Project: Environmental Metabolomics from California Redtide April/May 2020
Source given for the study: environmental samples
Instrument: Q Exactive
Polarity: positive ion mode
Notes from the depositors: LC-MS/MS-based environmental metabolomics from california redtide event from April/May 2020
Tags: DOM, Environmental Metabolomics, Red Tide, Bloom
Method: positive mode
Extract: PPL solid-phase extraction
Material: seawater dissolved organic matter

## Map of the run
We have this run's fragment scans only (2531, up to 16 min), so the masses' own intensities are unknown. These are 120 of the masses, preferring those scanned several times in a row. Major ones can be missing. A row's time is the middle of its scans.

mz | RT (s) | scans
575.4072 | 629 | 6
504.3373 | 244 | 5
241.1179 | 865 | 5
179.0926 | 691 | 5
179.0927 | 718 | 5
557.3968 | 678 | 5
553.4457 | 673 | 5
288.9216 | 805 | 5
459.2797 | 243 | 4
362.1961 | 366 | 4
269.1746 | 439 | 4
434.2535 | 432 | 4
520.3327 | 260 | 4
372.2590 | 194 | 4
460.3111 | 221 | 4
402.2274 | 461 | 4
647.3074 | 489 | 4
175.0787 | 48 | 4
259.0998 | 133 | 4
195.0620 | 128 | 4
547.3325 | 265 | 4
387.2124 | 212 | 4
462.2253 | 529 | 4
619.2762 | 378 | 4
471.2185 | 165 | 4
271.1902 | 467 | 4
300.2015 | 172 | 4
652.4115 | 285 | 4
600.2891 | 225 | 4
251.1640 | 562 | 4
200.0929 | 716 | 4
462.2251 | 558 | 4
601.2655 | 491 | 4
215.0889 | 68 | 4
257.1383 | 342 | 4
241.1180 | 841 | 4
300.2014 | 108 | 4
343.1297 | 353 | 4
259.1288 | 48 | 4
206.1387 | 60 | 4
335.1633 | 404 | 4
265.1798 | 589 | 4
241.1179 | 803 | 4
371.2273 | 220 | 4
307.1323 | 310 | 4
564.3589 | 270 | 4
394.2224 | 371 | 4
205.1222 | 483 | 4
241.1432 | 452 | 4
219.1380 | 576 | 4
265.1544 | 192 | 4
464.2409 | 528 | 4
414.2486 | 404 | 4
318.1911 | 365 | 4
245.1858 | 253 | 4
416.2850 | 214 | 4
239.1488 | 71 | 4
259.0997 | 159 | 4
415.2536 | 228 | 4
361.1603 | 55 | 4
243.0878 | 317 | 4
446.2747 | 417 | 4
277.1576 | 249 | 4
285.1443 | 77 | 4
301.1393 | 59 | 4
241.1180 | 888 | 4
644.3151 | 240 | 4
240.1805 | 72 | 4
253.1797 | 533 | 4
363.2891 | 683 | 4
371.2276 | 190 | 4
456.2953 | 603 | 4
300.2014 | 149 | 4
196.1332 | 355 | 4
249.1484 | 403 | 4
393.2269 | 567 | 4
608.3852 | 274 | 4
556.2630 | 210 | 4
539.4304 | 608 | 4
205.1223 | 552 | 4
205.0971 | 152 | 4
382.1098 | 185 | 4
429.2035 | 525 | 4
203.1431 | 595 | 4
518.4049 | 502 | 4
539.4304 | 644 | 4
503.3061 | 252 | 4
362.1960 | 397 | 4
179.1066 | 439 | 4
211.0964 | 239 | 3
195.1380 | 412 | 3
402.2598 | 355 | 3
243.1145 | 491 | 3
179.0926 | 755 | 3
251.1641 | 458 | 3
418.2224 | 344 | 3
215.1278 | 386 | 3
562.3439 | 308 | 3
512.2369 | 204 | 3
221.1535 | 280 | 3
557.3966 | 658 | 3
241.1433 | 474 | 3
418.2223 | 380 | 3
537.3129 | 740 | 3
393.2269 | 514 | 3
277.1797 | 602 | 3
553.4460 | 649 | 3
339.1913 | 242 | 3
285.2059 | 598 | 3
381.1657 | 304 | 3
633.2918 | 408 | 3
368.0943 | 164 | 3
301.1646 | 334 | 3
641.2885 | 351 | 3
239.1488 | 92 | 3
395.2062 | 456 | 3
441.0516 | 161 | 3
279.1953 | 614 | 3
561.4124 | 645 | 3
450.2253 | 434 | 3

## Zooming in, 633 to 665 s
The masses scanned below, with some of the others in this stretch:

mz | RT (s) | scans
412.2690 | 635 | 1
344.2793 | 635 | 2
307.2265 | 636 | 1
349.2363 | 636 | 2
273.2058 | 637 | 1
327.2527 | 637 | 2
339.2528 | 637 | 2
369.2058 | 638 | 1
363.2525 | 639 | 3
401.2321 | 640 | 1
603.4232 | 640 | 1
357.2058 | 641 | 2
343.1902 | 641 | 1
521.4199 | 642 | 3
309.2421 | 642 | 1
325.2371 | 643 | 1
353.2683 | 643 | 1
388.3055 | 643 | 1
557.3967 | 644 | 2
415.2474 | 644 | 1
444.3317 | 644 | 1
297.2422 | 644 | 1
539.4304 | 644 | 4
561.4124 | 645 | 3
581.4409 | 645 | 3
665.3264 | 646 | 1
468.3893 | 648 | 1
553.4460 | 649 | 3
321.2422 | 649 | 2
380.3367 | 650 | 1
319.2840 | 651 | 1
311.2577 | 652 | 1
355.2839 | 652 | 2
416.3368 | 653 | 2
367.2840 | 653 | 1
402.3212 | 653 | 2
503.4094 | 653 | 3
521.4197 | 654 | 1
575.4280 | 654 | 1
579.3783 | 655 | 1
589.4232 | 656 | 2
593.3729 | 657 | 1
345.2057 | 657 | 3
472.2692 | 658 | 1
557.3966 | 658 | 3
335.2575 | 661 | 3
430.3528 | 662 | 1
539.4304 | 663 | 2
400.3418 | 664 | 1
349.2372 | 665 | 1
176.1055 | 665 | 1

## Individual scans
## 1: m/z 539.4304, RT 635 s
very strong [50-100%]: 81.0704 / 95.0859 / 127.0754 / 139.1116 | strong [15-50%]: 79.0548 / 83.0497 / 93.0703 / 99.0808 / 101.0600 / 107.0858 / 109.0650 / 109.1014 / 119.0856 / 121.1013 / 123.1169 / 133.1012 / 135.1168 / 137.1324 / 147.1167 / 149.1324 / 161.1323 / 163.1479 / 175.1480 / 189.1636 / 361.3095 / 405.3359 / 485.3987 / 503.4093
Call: Best ion formula, uncertain: C32H59O6+. Another ion of the same compound would help confirm this. Estimated probability 0.87.
Assigned peaks: m/z 79.0548 C6H7+ | m/z 81.0704 C6H9+ | m/z 83.0497 C5H7O+ | m/z 93.0703 C7H9+ | m/z 95.0859 C7H11+ | m/z 99.0808 C6H11O+ | m/z 101.0600 C5H9O2+ | m/z 107.0858 C8H11+ | m/z 109.0650 C7H9O+ | m/z 109.1014 C8H13+ | m/z 119.0856 C9H11+ | m/z 123.1169 C9H15+ | m/z 127.0754 C7H11O2+ | m/z 135.1168 C10H15+ | m/z 137.1324 C10H17+ | m/z 139.1116 C9H15O+ | m/z 147.1167 C11H15+ | m/z 149.1324 C11H17+ | m/z 161.1323 C12H17+ | m/z 163.1479 C12H19+ | m/z 175.1480 C13H19+ | m/z 189.1636 C14H21+ | m/z 405.3359 C26H45O3+ | m/z 485.3987 C32H53O3+ (3 H2O lost) | m/z 503.4093 C32H55O4+ (2 H2O lost)

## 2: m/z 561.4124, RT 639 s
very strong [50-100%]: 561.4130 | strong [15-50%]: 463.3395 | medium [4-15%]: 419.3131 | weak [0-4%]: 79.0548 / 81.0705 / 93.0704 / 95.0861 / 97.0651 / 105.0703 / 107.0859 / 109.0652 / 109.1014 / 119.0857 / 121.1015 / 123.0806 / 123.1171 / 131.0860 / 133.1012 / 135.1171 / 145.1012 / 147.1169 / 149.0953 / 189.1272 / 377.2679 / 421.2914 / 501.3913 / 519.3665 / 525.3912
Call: Small ions: 109.1014 C8H13+, 107.0859 C8H11+, 95.0861 C7H11+, 81.0705 C6H9+. Formula candidates: C32H58NaO6+ 0.10.

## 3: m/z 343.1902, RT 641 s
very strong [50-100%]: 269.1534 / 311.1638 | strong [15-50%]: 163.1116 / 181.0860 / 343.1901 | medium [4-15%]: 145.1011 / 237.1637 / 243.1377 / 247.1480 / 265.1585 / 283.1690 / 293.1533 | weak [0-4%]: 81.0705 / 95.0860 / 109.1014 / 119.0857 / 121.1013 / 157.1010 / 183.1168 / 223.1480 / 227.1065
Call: Ion formula C21H27O4+; adduct and structure open. Estimated probability 1.00.
Assigned peaks: m/z 163.1116 C11H15O+ | m/z 181.0860 C10H13O3+ | m/z 237.1637 C18H21+ | m/z 243.1377 C16H19O2+ | m/z 247.1480 C19H19+ | m/z 265.1585 C19H21O+ (C2H6O3 lost) | m/z 269.1534 C18H21O2+ (C3H6O2 lost) | m/z 283.1690 C19H23O2+ (C2H4O2 lost) | m/z 293.1533 C20H21O2+ | m/z 311.1638 C20H23O3+ (CH4O lost) | m/z 343.1901 precursor

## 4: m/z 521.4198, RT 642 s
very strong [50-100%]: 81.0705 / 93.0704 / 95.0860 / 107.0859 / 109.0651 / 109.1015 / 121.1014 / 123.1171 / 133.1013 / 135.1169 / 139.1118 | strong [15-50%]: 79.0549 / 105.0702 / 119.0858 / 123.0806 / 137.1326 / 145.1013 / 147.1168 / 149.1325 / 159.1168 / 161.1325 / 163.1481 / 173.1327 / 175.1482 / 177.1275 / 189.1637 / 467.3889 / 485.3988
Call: Level 3: related to the [M+H]+ ion of Protopanaxatriol, CC(C)=CCCC(C)(O)C1CCC2(C)C1C(O)CC1C3(C)CCC(O)C(C)(C)C3C(O)CC12C, with +C2H4O (+44.0262 Da). Formula C32H56O5, [M+H]+. Treat the relationship as a lead only.
Assigned peaks: m/z 79.0549 C6H7+ | m/z 81.0705 C6H9+ | m/z 93.0704 C7H9+ | m/z 95.0860 C7H11+ | m/z 105.0702 C8H9+ | m/z 107.0859 C8H11+ | m/z 109.1015 C8H13+ | m/z 119.0858 C9H11+ | m/z 123.1171 C9H15+ | m/z 135.1169 C10H15+ | m/z 139.1118 C9H15O+ | m/z 147.1168 C11H15+ | m/z 149.1325 C11H17+ | m/z 159.1168 C12H15+ | m/z 161.1325 C12H17+ | m/z 173.1327 C13H17+ | m/z 175.1482 C13H19+ | m/z 177.1275 C12H17O+ | m/z 189.1637 C14H21+

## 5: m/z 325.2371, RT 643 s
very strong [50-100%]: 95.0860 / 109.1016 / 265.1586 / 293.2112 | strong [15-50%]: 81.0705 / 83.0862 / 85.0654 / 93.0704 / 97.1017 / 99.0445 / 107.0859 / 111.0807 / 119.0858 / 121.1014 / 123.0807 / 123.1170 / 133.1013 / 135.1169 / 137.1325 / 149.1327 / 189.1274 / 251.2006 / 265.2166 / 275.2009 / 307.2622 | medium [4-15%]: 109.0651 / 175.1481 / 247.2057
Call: Ion formula C19H33O4+; adduct and structure open. Estimated probability 1.00.
Assigned peaks: m/z 81.0705 C6H9+ | m/z 83.0862 C6H11+ | m/z 85.0654 C5H9O+ | m/z 93.0704 C7H9+ | m/z 95.0860 C7H11+ | m/z 97.1017 C7H13+ | m/z 99.0445 C5H7O2+ | m/z 107.0859 C8H11+ | m/z 109.0651 C7H9O+ | m/z 109.1016 C8H13+ | m/z 111.0807 C7H11O+ | m/z 119.0858 C9H11+ | m/z 123.1170 C9H15+ | m/z 135.1169 C10H15+ | m/z 137.1325 C10H17+ | m/z 149.1327 C11H17+ | m/z 175.1481 C13H19+ | m/z 247.2057 C17H27O+ (C2H6O3 lost) | m/z 251.2006 C16H27O2+ (C3H6O2 lost) | m/z 265.2166 C17H29O2+ (C2H4O2 lost) | m/z 275.2009 C18H27O2+ | m/z 293.2112 C18H29O3+ (CH4O lost)

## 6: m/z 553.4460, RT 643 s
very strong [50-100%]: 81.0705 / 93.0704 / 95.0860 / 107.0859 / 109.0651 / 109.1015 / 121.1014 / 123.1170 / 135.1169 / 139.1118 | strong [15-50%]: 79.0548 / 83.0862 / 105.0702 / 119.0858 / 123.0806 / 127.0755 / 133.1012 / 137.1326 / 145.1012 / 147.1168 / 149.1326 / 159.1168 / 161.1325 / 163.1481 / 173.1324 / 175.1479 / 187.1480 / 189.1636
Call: C33H61O6+ fits the precursor's mass; [M+H]+ of C33H60O6. Structure not assigned.
Assigned peaks: m/z 79.0548 C6H7+ | m/z 81.0705 C6H9+ | m/z 83.0862 C6H11+ | m/z 93.0704 C7H9+ | m/z 95.0860 C7H11+ | m/z 105.0702 C8H9+ | m/z 107.0859 C8H11+ | m/z 109.0651 C7H9O+ | m/z 109.1015 C8H13+ | m/z 119.0858 C9H11+ | m/z 123.1170 C9H15+ | m/z 127.0755 C7H11O2+ | m/z 135.1169 C10H15+ | m/z 137.1326 C10H17+ | m/z 139.1118 C9H15O+ | m/z 147.1168 C11H15+ | m/z 149.1326 C11H17+ | m/z 159.1168 C12H15+ | m/z 161.1325 C12H17+ | m/z 163.1481 C12H19+ | m/z 173.1324 C13H17+ | m/z 175.1479 C13H19+ | m/z 187.1480 C14H19+ | m/z 189.1636 C14H21+

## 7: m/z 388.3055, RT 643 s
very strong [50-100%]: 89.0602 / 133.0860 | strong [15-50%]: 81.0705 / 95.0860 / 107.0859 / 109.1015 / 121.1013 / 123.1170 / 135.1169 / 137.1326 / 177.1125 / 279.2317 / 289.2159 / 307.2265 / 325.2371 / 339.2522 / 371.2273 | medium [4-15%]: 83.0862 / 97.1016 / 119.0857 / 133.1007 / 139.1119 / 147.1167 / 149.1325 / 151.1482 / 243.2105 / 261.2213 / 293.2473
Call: C21H42NO5+; most likely C21H38O5 as [M+NH4]+. No structure assigned. Estimated probability 0.85.
Assigned peaks: m/z 81.0705 C6H9+ | m/z 83.0862 C6H11+ | m/z 95.0860 C7H11+ | m/z 97.1016 C7H13+ | m/z 107.0859 C8H11+ | m/z 109.1015 C8H13+ | m/z 119.0857 C9H11+ | m/z 123.1170 C9H15+ | m/z 135.1169 C10H15+ | m/z 137.1326 C10H17+ | m/z 139.1119 C9H15O+ | m/z 147.1167 C11H15+ | m/z 149.1325 C11H17+ | m/z 151.1482 C11H19+ | m/z 243.2105 C18H27+ | m/z 261.2213 C18H29O+ | m/z 279.2317 C18H31O2+ | m/z 289.2159 C19H29O2+ | m/z 293.2473 C19H33O2+ | m/z 307.2265 C19H31O3+ | m/z 325.2371 C19H33O4+

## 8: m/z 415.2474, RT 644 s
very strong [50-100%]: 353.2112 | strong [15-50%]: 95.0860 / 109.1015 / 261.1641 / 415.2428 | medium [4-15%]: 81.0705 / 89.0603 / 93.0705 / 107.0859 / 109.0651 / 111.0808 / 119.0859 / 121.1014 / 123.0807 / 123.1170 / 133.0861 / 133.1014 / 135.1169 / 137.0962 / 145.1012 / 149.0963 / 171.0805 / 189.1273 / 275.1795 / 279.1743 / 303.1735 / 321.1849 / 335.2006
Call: Formula candidates: C25H35O5+ 0.74. If C25H35O5+: fragment formulas: 353.2112 C23H29O3+, 335.2006 C23H27O2+, 321.1849 C22H25O2+, 279.1743 C20H23O+, 189.1273 C13H17O+, 171.0805 C12H11O+, 149.0963 C10H13O+, 137.0962 C9H13O+, 135.1169 C10H15+, 123.1170 C9H15+, 119.0859 C9H11+, 111.0808 C7H11O+, 109.1015 C8H13+, 109.0651 C7H9O+, 107.0859 C8H11+, 95.0860 C7H11+, 93.0705 C7H9+, 81.0705 C6H9+.

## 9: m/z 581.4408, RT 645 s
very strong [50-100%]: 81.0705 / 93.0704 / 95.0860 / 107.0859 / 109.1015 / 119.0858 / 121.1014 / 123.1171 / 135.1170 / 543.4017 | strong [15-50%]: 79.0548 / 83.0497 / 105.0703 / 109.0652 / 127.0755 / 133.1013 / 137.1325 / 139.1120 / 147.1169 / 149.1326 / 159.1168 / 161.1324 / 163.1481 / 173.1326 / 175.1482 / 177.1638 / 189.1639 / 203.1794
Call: Small ions: 173.1326 C13H17+, 163.1481 C12H19+, 161.1324 C12H17+, 159.1168 C12H15+, 149.1326 C11H17+, 147.1169 C11H15+, 139.1120 C9H15O+, 137.1325 C10H17+, 135.1170 C10H15+, 127.0755 C7H11O2+, 123.1171 C9H15+, 119.0858 C9H11+, 109.1015 C8H13+, 109.0652 C7H9O+, 107.0859 C8H11+, 105.0703 C8H9+, 95.0860 C7H11+, 93.0704 C7H9+, 83.0497 C5H7O+.

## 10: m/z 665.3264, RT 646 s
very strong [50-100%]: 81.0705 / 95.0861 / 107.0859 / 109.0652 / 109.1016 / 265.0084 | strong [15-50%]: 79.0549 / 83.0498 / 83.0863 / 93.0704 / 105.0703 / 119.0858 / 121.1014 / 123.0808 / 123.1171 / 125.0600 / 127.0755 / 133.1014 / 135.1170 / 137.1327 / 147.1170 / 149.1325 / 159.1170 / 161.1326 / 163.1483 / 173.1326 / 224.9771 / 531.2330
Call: Small ions: 173.1326 C13H17+, 163.1483 C12H19+, 161.1326 C12H17+, 159.1170 C12H15+, 149.1325 C11H17+, 147.1170 C11H15+, 137.1327 C10H17+, 135.1170 C10H15+, 127.0755 C7H11O2+, 125.0600 C7H9O2+, 123.1171 C9H15+, 119.0858 C9H11+, 109.1016 C8H13+, 109.0652 C7H9O+, 107.0859 C8H11+, 105.0703 C8H9+, 95.0861 C7H11+, 93.0704 C7H9+.

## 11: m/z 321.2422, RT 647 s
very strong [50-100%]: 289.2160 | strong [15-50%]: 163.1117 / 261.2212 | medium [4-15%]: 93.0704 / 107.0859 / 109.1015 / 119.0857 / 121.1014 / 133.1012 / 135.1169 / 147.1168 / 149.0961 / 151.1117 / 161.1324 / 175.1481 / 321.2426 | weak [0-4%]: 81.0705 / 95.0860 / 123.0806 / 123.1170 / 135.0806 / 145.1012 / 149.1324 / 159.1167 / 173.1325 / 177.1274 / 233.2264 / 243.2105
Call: Ion formula C20H33O3+; adduct and structure open. Estimated probability 1.00.
Assigned peaks: m/z 93.0704 C7H9+ | m/z 107.0859 C8H11+ | m/z 109.1015 C8H13+ | m/z 119.0857 C9H11+ | m/z 135.1169 C10H15+ | m/z 147.1168 C11H15+ | m/z 149.0961 C10H13O+ | m/z 151.1117 C10H15O+ | m/z 161.1324 C12H17+ | m/z 163.1117 C11H15O+ | m/z 175.1481 C13H19+ | m/z 261.2212 C18H29O+ (C2H4O2 lost) | m/z 289.2160 C19H29O2+ (CH4O lost) | m/z 321.2426 precursor

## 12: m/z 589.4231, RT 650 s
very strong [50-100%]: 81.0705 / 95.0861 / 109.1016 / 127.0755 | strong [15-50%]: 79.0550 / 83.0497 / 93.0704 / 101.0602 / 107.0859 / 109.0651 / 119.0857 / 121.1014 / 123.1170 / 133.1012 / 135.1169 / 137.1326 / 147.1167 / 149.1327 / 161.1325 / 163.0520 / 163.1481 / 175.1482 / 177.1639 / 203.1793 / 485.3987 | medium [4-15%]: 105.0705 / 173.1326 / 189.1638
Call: Small ions: 173.1326 C13H17+, 163.1481 C12H19+, 161.1325 C12H17+, 149.1327 C11H17+, 147.1167 C11H15+, 137.1326 C10H17+, 135.1169 C10H15+, 127.0755 C7H11O2+, 123.1170 C9H15+, 119.0857 C9H11+, 109.1016 C8H13+, 109.0651 C7H9O+, 107.0859 C8H11+, 101.0602 C5H9O2+, 95.0861 C7H11+, 93.0704 C7H9+, 83.0497 C5H7O+.

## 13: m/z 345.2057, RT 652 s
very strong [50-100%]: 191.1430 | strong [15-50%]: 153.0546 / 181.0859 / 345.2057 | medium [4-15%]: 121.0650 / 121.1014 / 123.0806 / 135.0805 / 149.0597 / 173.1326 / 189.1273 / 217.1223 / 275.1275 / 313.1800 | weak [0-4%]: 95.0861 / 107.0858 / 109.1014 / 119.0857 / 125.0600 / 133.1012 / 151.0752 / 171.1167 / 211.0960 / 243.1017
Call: Ion formula C21H29O4+; adduct and structure open. Estimated probability 1.00.
Assigned peaks: m/z 121.0650 C8H9O+ | m/z 135.0805 C9H11O+ | m/z 149.0597 C9H9O2+ | m/z 153.0546 C8H9O3+ | m/z 173.1326 C13H17+ | m/z 181.0859 C10H13O3+ | m/z 189.1273 C13H17O+ | m/z 191.1430 C13H19O+ | m/z 217.1223 C14H17O2+ | m/z 275.1275 C16H19O4+ (C5H10 lost) | m/z 313.1800 C20H25O3+ (CH4O lost) | m/z 345.2057 precursor

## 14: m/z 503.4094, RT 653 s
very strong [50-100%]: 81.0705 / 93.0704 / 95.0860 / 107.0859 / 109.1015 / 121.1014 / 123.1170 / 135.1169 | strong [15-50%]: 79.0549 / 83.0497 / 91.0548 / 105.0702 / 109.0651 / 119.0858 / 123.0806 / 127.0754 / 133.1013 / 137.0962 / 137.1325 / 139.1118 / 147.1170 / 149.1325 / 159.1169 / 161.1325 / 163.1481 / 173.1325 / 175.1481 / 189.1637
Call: Ion formula C32H55O4+; adduct and structure open. Estimated probability 0.99.
Assigned peaks: m/z 79.0549 C6H7+ | m/z 81.0705 C6H9+ | m/z 83.0497 C5H7O+ | m/z 91.0548 C7H7+ | m/z 93.0704 C7H9+ | m/z 95.0860 C7H11+ | m/z 105.0702 C8H9+ | m/z 107.0859 C8H11+ | m/z 109.0651 C7H9O+ | m/z 109.1015 C8H13+ | m/z 119.0858 C9H11+ | m/z 123.1170 C9H15+ | m/z 127.0754 C7H11O2+ | m/z 135.1169 C10H15+ | m/z 137.0962 C9H13O+ | m/z 137.1325 C10H17+ | m/z 139.1118 C9H15O+ | m/z 147.1170 C11H15+ | m/z 149.1325 C11H17+ | m/z 159.1169 C12H15+ | m/z 161.1325 C12H17+ | m/z 163.1481 C12H19+ | m/z 173.1325 C13H17+ | m/z 175.1481 C13H19+ | m/z 189.1637 C14H21+

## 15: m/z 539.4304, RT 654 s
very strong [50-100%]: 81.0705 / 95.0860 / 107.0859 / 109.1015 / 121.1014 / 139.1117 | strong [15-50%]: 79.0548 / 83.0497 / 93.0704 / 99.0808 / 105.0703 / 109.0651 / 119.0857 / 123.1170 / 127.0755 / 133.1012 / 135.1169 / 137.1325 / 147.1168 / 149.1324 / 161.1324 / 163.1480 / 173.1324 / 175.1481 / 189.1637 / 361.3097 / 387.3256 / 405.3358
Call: Best ion formula, uncertain: C32H59O6+. Another ion of the same compound would help confirm this. Estimated probability 0.87.
Assigned peaks: m/z 79.0548 C6H7+ | m/z 81.0705 C6H9+ | m/z 83.0497 C5H7O+ | m/z 93.0704 C7H9+ | m/z 95.0860 C7H11+ | m/z 99.0808 C6H11O+ | m/z 105.0703 C8H9+ | m/z 107.0859 C8H11+ | m/z 109.0651 C7H9O+ | m/z 109.1015 C8H13+ | m/z 119.0857 C9H11+ | m/z 123.1170 C9H15+ | m/z 127.0755 C7H11O2+ | m/z 135.1169 C10H15+ | m/z 137.1325 C10H17+ | m/z 139.1117 C9H15O+ | m/z 147.1168 C11H15+ | m/z 149.1324 C11H17+ | m/z 161.1324 C12H17+ | m/z 163.1480 C12H19+ | m/z 173.1324 C13H17+ | m/z 175.1481 C13H19+ | m/z 189.1637 C14H21+ | m/z 361.3097 C24H41O2+ | m/z 405.3358 C26H45O3+

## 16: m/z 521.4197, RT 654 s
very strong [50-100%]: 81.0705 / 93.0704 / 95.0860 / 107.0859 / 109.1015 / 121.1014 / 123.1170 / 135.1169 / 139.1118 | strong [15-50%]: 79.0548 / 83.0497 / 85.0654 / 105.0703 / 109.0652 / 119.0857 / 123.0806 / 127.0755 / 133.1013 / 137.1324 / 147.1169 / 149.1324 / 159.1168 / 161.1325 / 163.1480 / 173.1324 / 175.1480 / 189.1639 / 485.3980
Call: C32H57O5+; most likely C32H56O5 as [M+H]+. No structure assigned. Estimated probability 0.84.
Assigned peaks: m/z 79.0548 C6H7+ | m/z 81.0705 C6H9+ | m/z 83.0497 C5H7O+ | m/z 85.0654 C5H9O+ | m/z 93.0704 C7H9+ | m/z 95.0860 C7H11+ | m/z 105.0703 C8H9+ | m/z 107.0859 C8H11+ | m/z 109.0652 C7H9O+ | m/z 109.1015 C8H13+ | m/z 119.0857 C9H11+ | m/z 123.1170 C9H15+ | m/z 127.0755 C7H11O2+ | m/z 135.1169 C10H15+ | m/z 137.1324 C10H17+ | m/z 139.1118 C9H15O+ | m/z 147.1169 C11H15+ | m/z 149.1324 C11H17+ | m/z 159.1168 C12H15+ | m/z 161.1325 C12H17+ | m/z 163.1480 C12H19+ | m/z 173.1324 C13H17+ | m/z 175.1480 C13H19+ | m/z 189.1639 C14H21+

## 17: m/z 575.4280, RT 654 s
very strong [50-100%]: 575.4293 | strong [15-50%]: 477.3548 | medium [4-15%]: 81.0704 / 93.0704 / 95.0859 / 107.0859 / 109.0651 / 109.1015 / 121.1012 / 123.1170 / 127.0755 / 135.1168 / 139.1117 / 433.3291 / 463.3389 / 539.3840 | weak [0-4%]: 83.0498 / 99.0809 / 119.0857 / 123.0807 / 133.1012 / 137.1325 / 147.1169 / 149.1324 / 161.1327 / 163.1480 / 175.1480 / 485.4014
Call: Small ions: 163.1480 C12H19+, 161.1327 C12H17+, 149.1324 C11H17+, 147.1169 C11H15+, 139.1117 C9H15O+, 137.1325 C10H17+, 135.1168 C10H15+, 127.0755 C7H11O2+, 123.1170 C9H15+, 119.0857 C9H11+, 109.1015 C8H13+, 109.0651 C7H9O+, 107.0859 C8H11+, 99.0809 C6H11O+, 95.0859 C7H11+, 93.0704 C7H9+, 81.0704 C6H9+. Formula candidates: C33H60NaO6+ 0.10.

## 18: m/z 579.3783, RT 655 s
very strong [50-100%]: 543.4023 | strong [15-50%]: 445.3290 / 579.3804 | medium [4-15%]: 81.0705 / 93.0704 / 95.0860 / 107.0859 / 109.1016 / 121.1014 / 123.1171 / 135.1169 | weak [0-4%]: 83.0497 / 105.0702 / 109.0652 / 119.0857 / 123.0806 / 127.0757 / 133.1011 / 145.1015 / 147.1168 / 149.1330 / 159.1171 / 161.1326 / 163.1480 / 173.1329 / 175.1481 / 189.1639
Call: Neutral losses: HCl to 543.4023. Small ions: 135.1169 C10H15+, 109.1016 C8H13+, 107.0859 C8H11+, 95.0860 C7H11+.

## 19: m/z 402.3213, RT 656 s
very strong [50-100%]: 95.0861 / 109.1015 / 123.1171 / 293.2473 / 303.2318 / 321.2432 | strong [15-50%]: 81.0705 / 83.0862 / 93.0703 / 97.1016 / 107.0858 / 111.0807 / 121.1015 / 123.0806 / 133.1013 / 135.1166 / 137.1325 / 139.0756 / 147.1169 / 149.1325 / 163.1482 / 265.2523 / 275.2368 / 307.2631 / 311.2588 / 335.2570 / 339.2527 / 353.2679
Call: C22H44NO5+; most likely C22H40O5 as [M+NH4]+. No structure assigned. Estimated probability 0.98.
Assigned peaks: m/z 81.0705 C6H9+ | m/z 83.0862 C6H11+ | m/z 93.0703 C7H9+ | m/z 95.0861 C7H11+ | m/z 97.1016 C7H13+ | m/z 107.0858 C8H11+ | m/z 109.1015 C8H13+ | m/z 111.0807 C7H11O+ | m/z 123.1171 C9H15+ | m/z 135.1166 C10H15+ | m/z 137.1325 C10H17+ | m/z 139.0756 C8H11O2+ | m/z 147.1169 C11H15+ | m/z 149.1325 C11H17+ | m/z 163.1482 C12H19+ | m/z 265.2523 C18H33O+ | m/z 275.2368 C19H31O+ | m/z 293.2473 C19H33O2+ | m/z 303.2318 C20H31O2+ | m/z 307.2631 C20H35O2+ | m/z 311.2588 C19H35O3+ (C3H9NO2 lost) | m/z 321.2432 C20H33O3+ | m/z 339.2527 C20H35O4+

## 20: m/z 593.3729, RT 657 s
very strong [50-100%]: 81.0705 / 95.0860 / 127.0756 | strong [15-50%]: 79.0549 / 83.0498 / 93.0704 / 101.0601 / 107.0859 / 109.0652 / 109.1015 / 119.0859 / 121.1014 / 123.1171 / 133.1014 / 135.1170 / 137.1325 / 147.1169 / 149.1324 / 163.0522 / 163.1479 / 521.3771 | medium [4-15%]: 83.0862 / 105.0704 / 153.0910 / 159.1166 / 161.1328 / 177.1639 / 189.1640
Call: Small ions: 163.1479 C12H19+, 161.1328 C12H17+, 159.1166 C12H15+, 149.1324 C11H17+, 147.1169 C11H15+, 137.1325 C10H17+, 135.1170 C10H15+, 127.0756 C7H11O2+, 123.1171 C9H15+, 119.0859 C9H11+, 109.1015 C8H13+, 109.0652 C7H9O+, 107.0859 C8H11+, 105.0704 C8H9+, 101.0601 C5H9O2+, 95.0860 C7H11+, 93.0704 C7H9+.

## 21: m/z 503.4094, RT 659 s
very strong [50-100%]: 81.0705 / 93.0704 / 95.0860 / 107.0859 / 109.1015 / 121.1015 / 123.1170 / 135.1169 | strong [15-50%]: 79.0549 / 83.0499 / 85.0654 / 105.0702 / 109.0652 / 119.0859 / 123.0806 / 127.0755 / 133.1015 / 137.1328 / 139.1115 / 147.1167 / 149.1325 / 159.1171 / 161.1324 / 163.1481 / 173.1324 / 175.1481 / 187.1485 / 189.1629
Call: Ion formula C32H55O4+; adduct and structure open. Estimated probability 0.99.
Assigned peaks: m/z 79.0549 C6H7+ | m/z 81.0705 C6H9+ | m/z 83.0499 C5H7O+ | m/z 85.0654 C5H9O+ | m/z 93.0704 C7H9+ | m/z 95.0860 C7H11+ | m/z 105.0702 C8H9+ | m/z 107.0859 C8H11+ | m/z 109.0652 C7H9O+ | m/z 109.1015 C8H13+ | m/z 119.0859 C9H11+ | m/z 123.1170 C9H15+ | m/z 127.0755 C7H11O2+ | m/z 135.1169 C10H15+ | m/z 137.1328 C10H17+ | m/z 139.1115 C9H15O+ | m/z 147.1167 C11H15+ | m/z 149.1325 C11H17+ | m/z 159.1171 C12H15+ | m/z 161.1324 C12H17+ | m/z 163.1481 C12H19+ | m/z 173.1324 C13H17+ | m/z 175.1481 C13H19+ | m/z 187.1485 C14H19+

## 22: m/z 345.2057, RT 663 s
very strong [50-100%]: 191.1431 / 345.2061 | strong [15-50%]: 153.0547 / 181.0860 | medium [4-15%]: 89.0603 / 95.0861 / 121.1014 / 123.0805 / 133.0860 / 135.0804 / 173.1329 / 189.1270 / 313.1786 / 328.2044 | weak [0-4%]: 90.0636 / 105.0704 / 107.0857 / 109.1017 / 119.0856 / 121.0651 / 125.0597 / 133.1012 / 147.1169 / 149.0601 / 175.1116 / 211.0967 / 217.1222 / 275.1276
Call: Ion formula C21H29O4+; adduct and structure open. Estimated probability 1.00.
Assigned peaks: m/z 95.0861 C7H11+ | m/z 135.0804 C9H11O+ | m/z 153.0547 C8H9O3+ | m/z 173.1329 C13H17+ | m/z 181.0860 C10H13O3+ | m/z 189.1270 C13H17O+ | m/z 191.1431 C13H19O+ | m/z 345.2061 precursor

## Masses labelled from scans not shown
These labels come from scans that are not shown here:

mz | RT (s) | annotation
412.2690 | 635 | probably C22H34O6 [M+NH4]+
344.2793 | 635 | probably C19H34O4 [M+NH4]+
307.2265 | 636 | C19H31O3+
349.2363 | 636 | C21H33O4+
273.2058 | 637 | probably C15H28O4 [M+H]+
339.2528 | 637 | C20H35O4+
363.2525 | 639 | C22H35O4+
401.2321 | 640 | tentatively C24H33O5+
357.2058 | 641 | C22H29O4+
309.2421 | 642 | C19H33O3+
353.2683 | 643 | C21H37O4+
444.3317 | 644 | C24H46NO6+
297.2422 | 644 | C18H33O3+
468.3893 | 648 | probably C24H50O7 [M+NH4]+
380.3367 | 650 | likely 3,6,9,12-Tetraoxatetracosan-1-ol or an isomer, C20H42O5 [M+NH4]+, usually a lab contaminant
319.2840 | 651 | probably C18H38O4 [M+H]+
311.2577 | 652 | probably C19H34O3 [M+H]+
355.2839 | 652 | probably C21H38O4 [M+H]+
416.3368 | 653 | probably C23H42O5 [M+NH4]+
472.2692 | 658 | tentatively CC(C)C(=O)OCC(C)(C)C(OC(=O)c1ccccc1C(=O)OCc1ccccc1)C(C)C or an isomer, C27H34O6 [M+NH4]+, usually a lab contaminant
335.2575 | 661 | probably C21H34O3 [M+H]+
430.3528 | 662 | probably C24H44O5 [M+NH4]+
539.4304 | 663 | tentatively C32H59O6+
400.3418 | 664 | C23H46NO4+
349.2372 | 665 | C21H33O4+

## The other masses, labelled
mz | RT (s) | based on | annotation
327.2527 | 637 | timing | probably [M+H]+ of the molecule that gives 344.2793 (C19H34O4)
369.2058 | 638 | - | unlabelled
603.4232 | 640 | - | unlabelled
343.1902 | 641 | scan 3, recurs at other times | C21H27O4+ (perhaps background, or a peak's tail)
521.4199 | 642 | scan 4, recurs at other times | probably C32H56O5 [M+H]+ (perhaps background, or a peak's tail)
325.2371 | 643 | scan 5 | C19H33O4+
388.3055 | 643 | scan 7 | probably C21H38O5 [M+NH4]+
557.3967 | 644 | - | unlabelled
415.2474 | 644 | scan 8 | unlabelled
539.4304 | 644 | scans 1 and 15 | tentatively C32H59O6+
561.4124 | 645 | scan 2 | unlabelled
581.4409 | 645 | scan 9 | unlabelled
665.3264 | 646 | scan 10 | unlabelled
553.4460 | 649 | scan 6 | probably C33H60O6 [M+H]+
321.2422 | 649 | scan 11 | C20H33O3+
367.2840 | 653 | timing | probably [M+H-H2O]+ of the molecule that gives 402.3212 (C22H40O5)
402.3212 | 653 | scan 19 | probably C22H40O5 [M+NH4]+
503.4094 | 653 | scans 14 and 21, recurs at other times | C32H55O4+ (perhaps background, or a peak's tail)
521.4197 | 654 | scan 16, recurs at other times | probably C32H56O5 [M+H]+ (perhaps background, or a peak's tail)
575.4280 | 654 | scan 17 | unlabelled
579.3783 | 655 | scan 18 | unlabelled
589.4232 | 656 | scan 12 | unlabelled
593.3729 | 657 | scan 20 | unlabelled
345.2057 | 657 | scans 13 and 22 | C21H29O4+
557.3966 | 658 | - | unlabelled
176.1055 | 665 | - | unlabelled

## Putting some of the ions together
- At 635 s, 2 masses probably come from one molecule, C19H34O4: 344.2793 [M+NH4]+ and 327.2527 [M+H]+.
- At 653 s, 2 masses probably come from one molecule, C22H40O5: 402.3212 [M+NH4]+ and 367.2840 [M+H-H2O]+.